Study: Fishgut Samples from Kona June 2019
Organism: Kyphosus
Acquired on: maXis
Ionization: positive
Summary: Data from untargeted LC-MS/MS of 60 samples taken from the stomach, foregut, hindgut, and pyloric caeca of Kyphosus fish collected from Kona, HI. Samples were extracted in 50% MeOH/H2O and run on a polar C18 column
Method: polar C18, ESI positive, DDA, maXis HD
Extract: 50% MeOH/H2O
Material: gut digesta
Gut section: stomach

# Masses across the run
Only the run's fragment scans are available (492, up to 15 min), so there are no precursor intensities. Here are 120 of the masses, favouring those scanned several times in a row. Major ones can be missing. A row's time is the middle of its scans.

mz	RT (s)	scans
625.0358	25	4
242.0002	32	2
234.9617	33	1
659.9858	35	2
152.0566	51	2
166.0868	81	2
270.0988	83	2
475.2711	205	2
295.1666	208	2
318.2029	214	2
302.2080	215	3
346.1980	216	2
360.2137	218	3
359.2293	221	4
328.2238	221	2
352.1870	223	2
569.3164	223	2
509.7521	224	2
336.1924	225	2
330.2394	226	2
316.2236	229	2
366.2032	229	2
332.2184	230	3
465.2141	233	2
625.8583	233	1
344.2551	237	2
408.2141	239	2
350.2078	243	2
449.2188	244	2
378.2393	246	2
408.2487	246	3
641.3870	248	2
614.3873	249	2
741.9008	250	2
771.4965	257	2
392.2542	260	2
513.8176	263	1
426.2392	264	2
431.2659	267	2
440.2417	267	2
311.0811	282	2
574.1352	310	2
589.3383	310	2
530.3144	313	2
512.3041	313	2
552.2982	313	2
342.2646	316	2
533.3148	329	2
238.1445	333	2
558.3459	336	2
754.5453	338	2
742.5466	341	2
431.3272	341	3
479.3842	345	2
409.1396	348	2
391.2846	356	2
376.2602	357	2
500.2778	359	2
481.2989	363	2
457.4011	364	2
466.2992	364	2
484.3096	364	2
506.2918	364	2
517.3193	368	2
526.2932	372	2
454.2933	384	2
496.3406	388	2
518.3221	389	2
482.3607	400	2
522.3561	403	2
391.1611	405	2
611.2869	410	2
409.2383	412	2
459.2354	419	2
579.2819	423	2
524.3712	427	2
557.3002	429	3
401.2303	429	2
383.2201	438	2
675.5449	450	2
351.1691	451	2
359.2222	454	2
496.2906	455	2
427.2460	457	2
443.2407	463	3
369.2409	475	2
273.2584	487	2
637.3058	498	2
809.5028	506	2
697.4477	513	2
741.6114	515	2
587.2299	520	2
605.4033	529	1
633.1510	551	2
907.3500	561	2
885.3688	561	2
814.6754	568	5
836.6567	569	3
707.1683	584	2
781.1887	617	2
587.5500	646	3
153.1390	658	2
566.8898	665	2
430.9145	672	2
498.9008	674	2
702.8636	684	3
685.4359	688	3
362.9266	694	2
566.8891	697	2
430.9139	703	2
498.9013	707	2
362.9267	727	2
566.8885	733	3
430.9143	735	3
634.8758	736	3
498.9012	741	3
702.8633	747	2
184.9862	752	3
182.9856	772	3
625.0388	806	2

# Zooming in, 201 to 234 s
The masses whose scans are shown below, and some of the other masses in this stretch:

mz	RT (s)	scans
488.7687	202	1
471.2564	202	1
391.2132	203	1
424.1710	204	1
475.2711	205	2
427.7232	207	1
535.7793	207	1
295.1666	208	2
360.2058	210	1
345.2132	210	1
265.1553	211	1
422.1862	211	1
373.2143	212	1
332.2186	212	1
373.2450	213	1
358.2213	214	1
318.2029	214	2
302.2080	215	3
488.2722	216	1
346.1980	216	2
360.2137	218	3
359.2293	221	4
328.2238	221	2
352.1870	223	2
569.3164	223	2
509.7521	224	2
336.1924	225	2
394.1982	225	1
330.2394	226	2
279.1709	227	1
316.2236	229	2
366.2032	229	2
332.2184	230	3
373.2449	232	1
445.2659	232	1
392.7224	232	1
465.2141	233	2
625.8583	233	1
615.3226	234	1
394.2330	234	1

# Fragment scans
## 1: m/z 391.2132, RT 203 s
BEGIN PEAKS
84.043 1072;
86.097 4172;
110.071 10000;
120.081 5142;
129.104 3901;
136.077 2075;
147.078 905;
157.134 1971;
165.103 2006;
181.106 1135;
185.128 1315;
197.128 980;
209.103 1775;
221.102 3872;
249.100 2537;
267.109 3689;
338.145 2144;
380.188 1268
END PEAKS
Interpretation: Small ions: 165.103 C9H13N2O+, 157.134 C8H17N2O+, 120.081 C8H10N+, 110.071 C5H8N3+, 86.097 C5H12N+.

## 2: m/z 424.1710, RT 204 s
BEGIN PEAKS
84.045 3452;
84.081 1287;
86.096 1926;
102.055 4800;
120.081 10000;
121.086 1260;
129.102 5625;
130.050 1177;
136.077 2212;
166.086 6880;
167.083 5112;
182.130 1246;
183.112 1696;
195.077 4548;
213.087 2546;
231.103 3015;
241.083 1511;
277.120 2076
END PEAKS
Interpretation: Tentatively Glu-Glu-Phe, NC(CCC(=O)O)C(=O)NC(CCC(=O)O)C(=O)NC(Cc1ccccc1)C(=O)O or a related isomer (C19H25N3O8, [M+H]+). Likely class: Polypeptides.
Peaks: 84.045 C4H6NO+; 84.081 C5H10N+; 86.096 C5H12N+; 102.055 C4H8NO2+; 120.081 C8H10N+; 129.102 C6H13N2O+; 130.050 C5H8NO3+; 136.077 C8H10NO+; 166.086 C9H12NO2+; 167.083 C8H11N2O2+; 182.130 C9H16N3O+; 195.077 C9H11N2O3+; 213.087 C9H13N2O4+; 231.103 C14H15O3+; 241.083 C10H13N2O5+; 277.120 C14H17N2O4+

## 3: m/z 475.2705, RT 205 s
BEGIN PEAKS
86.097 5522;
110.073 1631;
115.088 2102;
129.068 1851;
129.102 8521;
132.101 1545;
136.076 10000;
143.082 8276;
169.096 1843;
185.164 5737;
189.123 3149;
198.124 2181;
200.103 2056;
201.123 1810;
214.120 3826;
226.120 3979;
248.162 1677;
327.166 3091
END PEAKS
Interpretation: Small ions: 143.082 C6H11N2O2+, 136.076 C8H10NO+, 129.102 C6H13N2O+, 86.097 C5H12N+.

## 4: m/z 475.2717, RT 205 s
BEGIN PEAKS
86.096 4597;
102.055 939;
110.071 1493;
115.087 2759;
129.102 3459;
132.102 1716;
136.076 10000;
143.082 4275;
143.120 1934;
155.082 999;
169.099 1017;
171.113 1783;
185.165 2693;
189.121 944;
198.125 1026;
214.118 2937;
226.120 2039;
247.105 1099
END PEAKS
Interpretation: Small ions: 155.082 C7H11N2O2+, 143.082 C6H11N2O2+, 136.076 C8H10NO+, 132.102 C6H14NO2+, 129.102 C6H13N2O+, 115.087 C5H11N2O+, 110.071 C5H8N3+, 102.055 C4H8NO2+, 86.096 C5H12N+.

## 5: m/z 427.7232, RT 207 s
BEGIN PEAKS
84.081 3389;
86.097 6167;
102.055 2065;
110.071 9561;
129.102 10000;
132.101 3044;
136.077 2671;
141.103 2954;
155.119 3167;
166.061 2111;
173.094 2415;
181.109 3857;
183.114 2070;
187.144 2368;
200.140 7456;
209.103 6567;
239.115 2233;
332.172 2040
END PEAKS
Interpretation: Small ions: 155.119 C8H15N2O+, 141.103 C7H13N2O+, 129.102 C6H13N2O+, 110.071 C5H8N3+, 102.055 C4H8NO2+, 86.097 C5H12N+, 84.081 C5H10N+.

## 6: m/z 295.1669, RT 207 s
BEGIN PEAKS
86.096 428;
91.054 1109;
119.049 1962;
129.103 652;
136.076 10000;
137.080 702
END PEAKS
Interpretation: H-Tyr-Leu-OH, CC(C)CC(NC(=O)C(N)Cc1ccc(O)cc1)C(=O)O or a close isomer (C15H22N2O4, [M+H]+). Likely class: Carboxylic acids and derivatives.
Peaks: 86.096 C5H12N+; 91.054 C7H7+; 119.049 C8H7O+; 129.103 C6H13N2O+; 136.076 C8H10NO+
Candidates for C15H22N2O4 [M+H]+, with the chance of each: 40% H-Tyr-Leu-OH, CC(C)CC(NC(=O)C(N)Cc1ccc(O)cc1)C(=O)O; 9% H-Tyr-Ile-OH, CCC(C)C(NC(=O)C(N)Cc1ccc(O)cc1)C(=O)O; 51% none of these

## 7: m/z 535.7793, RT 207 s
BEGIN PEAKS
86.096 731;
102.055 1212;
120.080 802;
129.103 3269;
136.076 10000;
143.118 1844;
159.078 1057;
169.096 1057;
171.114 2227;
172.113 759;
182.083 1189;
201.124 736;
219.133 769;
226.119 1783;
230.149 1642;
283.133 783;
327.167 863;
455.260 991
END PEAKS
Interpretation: Small ions: 172.113 C12H14N+, 143.118 C7H15N2O+, 136.076 C8H10NO+, 129.103 C6H13N2O+, 102.055 C4H8NO2+, 86.096 C5H12N+.

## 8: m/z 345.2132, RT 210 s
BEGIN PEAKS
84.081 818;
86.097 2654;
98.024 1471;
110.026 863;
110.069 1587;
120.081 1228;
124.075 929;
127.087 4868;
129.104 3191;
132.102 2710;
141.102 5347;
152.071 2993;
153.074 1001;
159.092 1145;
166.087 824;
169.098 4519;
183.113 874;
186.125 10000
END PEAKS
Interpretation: Ion C15H29N4O5+, likely [M+H]+ of C15H28N4O5; structure open.
Peaks: 84.081 C5H10N+; 86.097 C5H12N+; 98.024 C4H4NO2+; 120.081 C8H10N+; 124.075 C7H10NO+; 127.087 C6H11N2O+; 129.104 C6H13N2O+; 132.102 C6H14NO2+; 141.102 C7H13N2O+; 152.071 C8H10NO2+; 159.092 C10H11N2+; 166.087 C9H12NO2+; 169.098 C8H13N2O2+; 183.113 C9H15N2O2+; 186.125 C8H16N3O2+
Candidates for C15H28N4O5 [M+H]+, with the chance of each: 19% Asn-Val-Leu, CC(C)CC(NC(=O)C(NC(=O)C(N)CC(N)=O)C(C)C)C(=O)O; 5% Asn-Val-Ile, CCC(C)C(NC(=O)C(NC(=O)C(N)CC(N)=O)C(C)C)C(=O)O; 76% none of these

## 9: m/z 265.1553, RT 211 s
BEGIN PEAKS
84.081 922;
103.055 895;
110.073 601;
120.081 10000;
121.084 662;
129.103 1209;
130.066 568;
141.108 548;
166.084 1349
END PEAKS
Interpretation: Ion C14H21N2O3+, likely [M+H]+ of C14H20N2O3; structure open. Likely class: Carboxylic acids and derivatives.
Peaks: 84.081 C5H10N+; 103.055 C8H7+; 120.081 C8H10N+; 129.103 C6H13N2O+; 130.066 C9H8N+

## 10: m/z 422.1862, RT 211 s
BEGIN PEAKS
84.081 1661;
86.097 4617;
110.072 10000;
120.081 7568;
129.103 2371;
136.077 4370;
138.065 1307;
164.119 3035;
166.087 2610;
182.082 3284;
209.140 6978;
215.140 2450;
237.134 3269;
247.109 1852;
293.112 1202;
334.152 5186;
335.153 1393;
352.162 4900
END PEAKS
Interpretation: Small ions: 164.119 C9H14N3+, 120.081 C8H10N+, 84.081 C5H10N+.

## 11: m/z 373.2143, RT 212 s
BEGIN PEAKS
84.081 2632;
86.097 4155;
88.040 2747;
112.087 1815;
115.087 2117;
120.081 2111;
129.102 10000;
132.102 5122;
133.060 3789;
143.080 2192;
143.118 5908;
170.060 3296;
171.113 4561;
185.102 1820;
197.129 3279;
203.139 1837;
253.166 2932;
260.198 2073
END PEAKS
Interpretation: Small ions: 143.118 C7H15N2O+, 129.102 C6H13N2O+, 120.081 C8H10N+, 115.087 C5H11N2O+, 112.087 C5H10N3+, 88.040 C3H6NO2+, 86.097 C5H12N+, 84.081 C5H10N+.

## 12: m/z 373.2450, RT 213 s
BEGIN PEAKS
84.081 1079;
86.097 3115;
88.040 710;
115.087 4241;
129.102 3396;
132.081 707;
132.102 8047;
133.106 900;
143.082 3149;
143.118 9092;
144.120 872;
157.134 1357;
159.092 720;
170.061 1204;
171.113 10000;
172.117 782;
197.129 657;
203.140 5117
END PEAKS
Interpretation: Ion C17H33N4O5+, likely [M+H]+ of C17H32N4O5; structure open. Likely class: Polypeptides.
Peaks: 84.081 C5H10N+; 86.097 C5H12N+; 88.040 C3H6NO2+; 115.087 C5H11N2O+; 129.102 C6H13N2O+; 132.081 C9H10N+; 132.102 C6H14NO2+; 143.082 C6H11N2O2+; 143.118 C7H15N2O+; 157.134 C8H17N2O+; 159.092 C10H11N2+; 170.061 C11H8NO+; 171.113 C8H15N2O2+; 197.129 C10H17N2O2+; 203.140 C9H19N2O3+

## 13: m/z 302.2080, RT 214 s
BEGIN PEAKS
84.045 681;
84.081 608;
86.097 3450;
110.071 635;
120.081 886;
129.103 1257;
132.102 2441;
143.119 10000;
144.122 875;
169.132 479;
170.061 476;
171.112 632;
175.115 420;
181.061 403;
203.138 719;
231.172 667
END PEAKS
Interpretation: Ion C14H28N3O4+, likely [M+H]+ of C14H27N3O4; structure open.
Peaks: 84.045 C4H6NO+; 84.081 C5H10N+; 86.097 C5H12N+; 110.071 C5H8N3+; 120.081 C8H10N+; 129.103 C6H13N2O+; 132.102 C6H14NO2+; 143.119 C7H15N2O+
Candidates for C14H27N3O4 [M+H]+, with the chance of each: 9% Ala-Val-Leu, CC(C)CC(NC(=O)C(NC(=O)C(C)N)C(C)C)C(=O)O; 6% Ala-Val-Ile, CCC(C)C(NC(=O)C(NC(=O)C(C)N)C(C)C)C(=O)O; 85% none of these

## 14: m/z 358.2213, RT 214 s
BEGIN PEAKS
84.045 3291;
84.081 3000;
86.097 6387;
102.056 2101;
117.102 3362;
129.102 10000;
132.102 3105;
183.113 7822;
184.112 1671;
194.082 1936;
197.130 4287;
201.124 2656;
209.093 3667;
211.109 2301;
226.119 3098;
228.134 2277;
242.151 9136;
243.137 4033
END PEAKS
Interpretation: Small ions: 129.102 C6H13N2O+, 117.102 C5H13N2O+, 102.056 C4H8NO2+, 86.097 C5H12N+, 84.081 C5H10N+, 84.045 C4H6NO+.

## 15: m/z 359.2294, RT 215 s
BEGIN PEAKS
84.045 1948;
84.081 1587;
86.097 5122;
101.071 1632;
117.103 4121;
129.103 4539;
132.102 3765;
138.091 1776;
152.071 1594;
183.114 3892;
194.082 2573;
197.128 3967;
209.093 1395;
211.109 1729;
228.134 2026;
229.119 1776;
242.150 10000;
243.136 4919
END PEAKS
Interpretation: Ion C16H31N4O5+, likely [M+H]+ of C16H30N4O5; structure open.
Peaks: 84.045 C4H6NO+; 84.081 C5H10N+; 86.097 C5H12N+; 101.071 C4H9N2O+; 117.103 C5H13N2O+; 129.103 C6H13N2O+; 132.102 C6H14NO2+; 138.091 C8H12NO+; 152.071 C8H10NO2+; 183.114 C9H15N2O2+; 194.082 C10H12NO3+; 197.128 C10H17N2O2+; 211.109 C10H15N2O3+; 228.134 C10H18N3O3+; 229.119 C10H17N2O4+; 242.150 C11H20N3O3+
Candidates for C16H30N4O5 [M+H]+, with the chance of each: 13% Val-Gln-Leu, CC(C)CC(NC(=O)C(CCC(N)=O)NC(=O)C(N)C(C)C)C(=O)O; 6% Val-Gln-Ile, CCC(C)C(NC(=O)C(CCC(N)=O)NC(=O)C(N)C(C)C)C(=O)O; 81% none of these

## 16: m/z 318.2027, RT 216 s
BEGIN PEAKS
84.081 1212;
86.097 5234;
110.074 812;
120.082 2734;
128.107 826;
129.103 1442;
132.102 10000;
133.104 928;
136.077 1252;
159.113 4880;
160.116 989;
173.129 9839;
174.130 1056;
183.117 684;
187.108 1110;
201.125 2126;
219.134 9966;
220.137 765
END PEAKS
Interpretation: Ion C14H28N3O5+, likely [M+H]+ of C14H27N3O5; structure open. Likely class: Polypeptides.
Peaks: 84.081 C5H10N+; 86.097 C5H12N+; 120.082 C8H10N+; 128.107 C7H14NO+; 129.103 C6H13N2O+; 132.102 C6H14NO2+; 159.113 C7H15N2O2+; 173.129 C8H17N2O2+; 187.108 C8H15N2O3+; 201.125 C9H17N2O3+; 219.134 C9H19N2O4+ (loss of C5H9NO)

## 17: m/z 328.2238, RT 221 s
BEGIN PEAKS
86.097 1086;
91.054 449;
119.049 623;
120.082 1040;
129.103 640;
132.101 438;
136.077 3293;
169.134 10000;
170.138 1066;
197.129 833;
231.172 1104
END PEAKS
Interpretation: Ion C16H30N3O4+, likely [M+H]+ of C16H29N3O4; structure open.
Peaks: 86.097 C5H12N+; 91.054 C7H7+; 119.049 C8H7O+; 120.082 C8H10N+; 129.103 C6H13N2O+; 136.077 C8H10NO+; 169.134 C9H17N2O+; 197.129 C10H17N2O2+; 231.172 C11H23N2O3+ (loss of C5H7NO)

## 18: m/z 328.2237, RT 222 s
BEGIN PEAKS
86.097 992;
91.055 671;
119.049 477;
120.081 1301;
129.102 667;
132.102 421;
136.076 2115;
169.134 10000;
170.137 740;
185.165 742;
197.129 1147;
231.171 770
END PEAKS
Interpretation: Ion C16H30N3O4+, likely [M+H]+ of C16H29N3O4; structure open.
Peaks: 86.097 C5H12N+; 91.055 C7H7+; 119.049 C8H7O+; 120.081 C8H10N+; 129.102 C6H13N2O+; 132.102 C6H14NO2+; 136.076 C8H10NO+; 169.134 C9H17N2O+; 185.165 C10H21N2O+; 197.129 C10H17N2O2+; 231.171 C11H23N2O3+ (loss of C5H7NO)

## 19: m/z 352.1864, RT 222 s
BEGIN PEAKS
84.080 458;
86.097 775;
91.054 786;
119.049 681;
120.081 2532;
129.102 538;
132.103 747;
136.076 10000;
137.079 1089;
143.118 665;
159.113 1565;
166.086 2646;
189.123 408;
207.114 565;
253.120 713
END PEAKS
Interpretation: Ion C17H26N3O5+, likely [M+H]+ of C17H25N3O5; structure open.
Peaks: 84.080 C5H10N+; 86.097 C5H12N+; 91.054 C7H7+; 119.049 C8H7O+; 120.081 C8H10N+; 129.102 C6H13N2O+; 132.103 C6H14NO2+; 136.076 C8H10NO+; 143.118 C7H15N2O+; 159.113 C7H15N2O2+; 166.086 C9H12NO2+; 189.123 C8H17N2O3+; 207.114 C11H15N2O2+; 253.120 C12H17N2O4+ (loss of C5H9NO)

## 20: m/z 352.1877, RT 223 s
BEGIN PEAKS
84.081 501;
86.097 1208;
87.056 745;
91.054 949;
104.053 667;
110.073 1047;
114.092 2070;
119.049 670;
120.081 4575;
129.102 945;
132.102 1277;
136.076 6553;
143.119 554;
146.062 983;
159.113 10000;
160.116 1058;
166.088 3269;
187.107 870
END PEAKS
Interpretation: Ion C17H26N3O5+, likely [M+H]+ of C17H25N3O5; structure open.
Peaks: 84.081 C5H10N+; 86.097 C5H12N+; 87.056 C3H7N2O+; 91.054 C7H7+; 114.092 C6H12NO+; 119.049 C8H7O+; 120.081 C8H10N+; 129.102 C6H13N2O+; 132.102 C6H14NO2+; 136.076 C8H10NO+; 143.119 C7H15N2O+; 159.113 C7H15N2O2+; 166.088 C9H12NO2+; 187.107 C8H15N2O3+

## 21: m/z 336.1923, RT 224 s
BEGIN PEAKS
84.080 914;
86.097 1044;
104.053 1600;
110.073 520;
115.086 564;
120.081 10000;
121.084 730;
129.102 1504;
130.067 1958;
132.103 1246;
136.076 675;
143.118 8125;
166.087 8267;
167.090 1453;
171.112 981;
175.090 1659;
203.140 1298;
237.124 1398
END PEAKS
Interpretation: Ion C17H26N3O4+, likely [M+H]+ of C17H25N3O4; structure open.
Peaks: 84.080 C5H10N+; 86.097 C5H12N+; 115.086 C5H11N2O+; 120.081 C8H10N+; 129.102 C6H13N2O+; 132.103 C6H14NO2+; 136.076 C8H10NO+; 143.118 C7H15N2O+; 166.087 C9H12NO2+; 171.112 C8H15N2O2+; 203.140 C9H19N2O3+; 237.124 C12H17N2O3+ (loss of C5H9NO)
Candidates for C17H25N3O4 [M+H]+, with the chance of each: 19% Gly-Leu-Phe, CC(C)CC(NC(=O)CN)C(=O)NC(Cc1ccccc1)C(=O)O; 5% Leu-Gly-Phe, CC(C)CC(N)C(=O)NCC(=O)NC(Cc1ccccc1)C(=O)O; 4% Val-Ala-Phe, CC(NC(=O)C(N)C(C)C)C(=O)NC(Cc1ccccc1)C(=O)O; 72% none of these

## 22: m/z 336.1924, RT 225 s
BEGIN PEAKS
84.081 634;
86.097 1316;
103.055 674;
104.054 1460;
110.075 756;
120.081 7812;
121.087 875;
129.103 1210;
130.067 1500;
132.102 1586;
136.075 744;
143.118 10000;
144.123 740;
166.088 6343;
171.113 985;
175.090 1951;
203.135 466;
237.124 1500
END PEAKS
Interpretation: Ion C17H26N3O4+, likely [M+H]+ of C17H25N3O4; structure open.
Peaks: 84.081 C5H10N+; 86.097 C5H12N+; 103.055 C8H7+; 120.081 C8H10N+; 129.103 C6H13N2O+; 132.102 C6H14NO2+; 136.075 C8H10NO+; 143.118 C7H15N2O+; 166.088 C9H12NO2+; 171.113 C8H15N2O2+; 237.124 C12H17N2O3+ (loss of C5H9NO)
Candidates for C17H25N3O4 [M+H]+, with the chance of each: 19% Gly-Leu-Phe, CC(C)CC(NC(=O)CN)C(=O)NC(Cc1ccccc1)C(=O)O; 5% Leu-Gly-Phe, CC(C)CC(N)C(=O)NCC(=O)NC(Cc1ccccc1)C(=O)O; 4% Val-Ala-Phe, CC(NC(=O)C(N)C(C)C)C(=O)NC(Cc1ccccc1)C(=O)O; 72% none of these

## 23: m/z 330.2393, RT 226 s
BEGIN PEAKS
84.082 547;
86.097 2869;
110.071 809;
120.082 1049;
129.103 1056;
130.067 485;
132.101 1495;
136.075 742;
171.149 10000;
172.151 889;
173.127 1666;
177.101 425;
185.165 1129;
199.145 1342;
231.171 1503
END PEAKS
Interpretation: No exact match. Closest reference: ValylIsoleucine, CCC(C)C(NC(=O)C(N)C(C)C)C(=O)O ([M+H]+ 231.1703), shifted by +99.0684 (+C5H9NO). 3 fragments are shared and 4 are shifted. Formula C16H31N3O4, [M+H]+. The formula is firmer than the structure.
Peaks: 84.082 C5H10N+; 86.097 C5H12N+; 129.103 C6H13N2O+; 171.149 C9H19N2O+; 185.165 C10H21N2O+; 231.171 C11H23N2O3+ (loss of C5H9NO)

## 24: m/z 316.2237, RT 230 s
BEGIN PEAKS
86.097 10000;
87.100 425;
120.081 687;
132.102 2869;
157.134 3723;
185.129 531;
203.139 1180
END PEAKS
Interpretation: Ion C15H30N3O4+, likely [M+H]+ of C15H29N3O4; structure open.
Peaks: 86.097 C5H12N+; 120.081 C8H10N+; 132.102 C6H14NO2+; 157.134 C8H17N2O+; 185.129 C9H17N2O2+; 203.139 C9H19N2O3+
Candidates for C15H29N3O4 [M+H]+, with the chance of each: 13% Leu-Ala-Leu, CC(C)CC(N)C(=O)NC(C)C(=O)NC(CC(C)C)C(=O)O; 87% none of these

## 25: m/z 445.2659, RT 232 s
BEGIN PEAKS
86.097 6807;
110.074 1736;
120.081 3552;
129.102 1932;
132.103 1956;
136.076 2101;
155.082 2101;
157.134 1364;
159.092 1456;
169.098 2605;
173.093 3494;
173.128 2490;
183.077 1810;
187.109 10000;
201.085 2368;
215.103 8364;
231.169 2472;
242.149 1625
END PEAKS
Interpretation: Ion C20H37N4O7+, likely [M+H]+ of C20H36N4O7; structure open.
Peaks: 86.097 C5H12N+; 120.081 C8H10N+; 129.102 C6H13N2O+; 136.076 C8H10NO+; 155.082 C7H11N2O2+; 157.134 C8H17N2O+; 159.092 C10H11N2+; 169.098 C8H13N2O2+; 173.093 C7H13N2O3+; 173.128 C8H17N2O2+; 183.077 C8H11N2O3+; 187.109 C8H15N2O3+; 215.103 C9H15N2O4+

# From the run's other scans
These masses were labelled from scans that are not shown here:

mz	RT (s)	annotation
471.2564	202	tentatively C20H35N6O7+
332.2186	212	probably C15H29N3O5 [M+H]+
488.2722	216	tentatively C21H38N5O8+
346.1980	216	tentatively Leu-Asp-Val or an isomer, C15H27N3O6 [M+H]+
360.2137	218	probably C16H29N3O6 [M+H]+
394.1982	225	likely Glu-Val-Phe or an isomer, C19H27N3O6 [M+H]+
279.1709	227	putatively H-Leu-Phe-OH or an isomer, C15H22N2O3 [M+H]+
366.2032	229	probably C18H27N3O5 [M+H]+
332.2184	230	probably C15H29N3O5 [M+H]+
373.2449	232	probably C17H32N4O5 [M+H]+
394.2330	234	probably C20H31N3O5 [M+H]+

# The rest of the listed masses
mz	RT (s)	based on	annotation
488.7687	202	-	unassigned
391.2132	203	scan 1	unassigned
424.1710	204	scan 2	tentatively Glu-Glu-Phe or an isomer, C19H25N3O8 [M+H]+
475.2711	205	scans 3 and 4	unassigned
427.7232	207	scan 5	unassigned
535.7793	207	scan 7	unassigned
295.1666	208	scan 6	H-Tyr-Leu-OH or an isomer, C15H22N2O4 [M+H]+
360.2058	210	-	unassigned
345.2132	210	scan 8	probably C15H28N4O5 [M+H]+
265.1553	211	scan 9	probably C14H20N2O3 [M+H]+
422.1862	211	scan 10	unassigned
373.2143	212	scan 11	unassigned
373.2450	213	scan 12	probably C17H32N4O5 [M+H]+
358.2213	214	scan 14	unassigned
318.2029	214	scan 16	probably C14H27N3O5 [M+H]+
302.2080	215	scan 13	probably C14H27N3O4 [M+H]+
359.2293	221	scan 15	probably C16H30N4O5 [M+H]+
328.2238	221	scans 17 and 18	probably C16H29N3O4 [M+H]+
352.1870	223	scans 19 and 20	probably C17H25N3O5 [M+H]+
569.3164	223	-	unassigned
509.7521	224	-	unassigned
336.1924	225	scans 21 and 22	probably C17H25N3O4 [M+H]+
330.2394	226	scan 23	probably C16H31N3O4 [M+H]+
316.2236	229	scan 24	probably C15H29N3O4 [M+H]+
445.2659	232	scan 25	probably C20H36N4O7 [M+H]+
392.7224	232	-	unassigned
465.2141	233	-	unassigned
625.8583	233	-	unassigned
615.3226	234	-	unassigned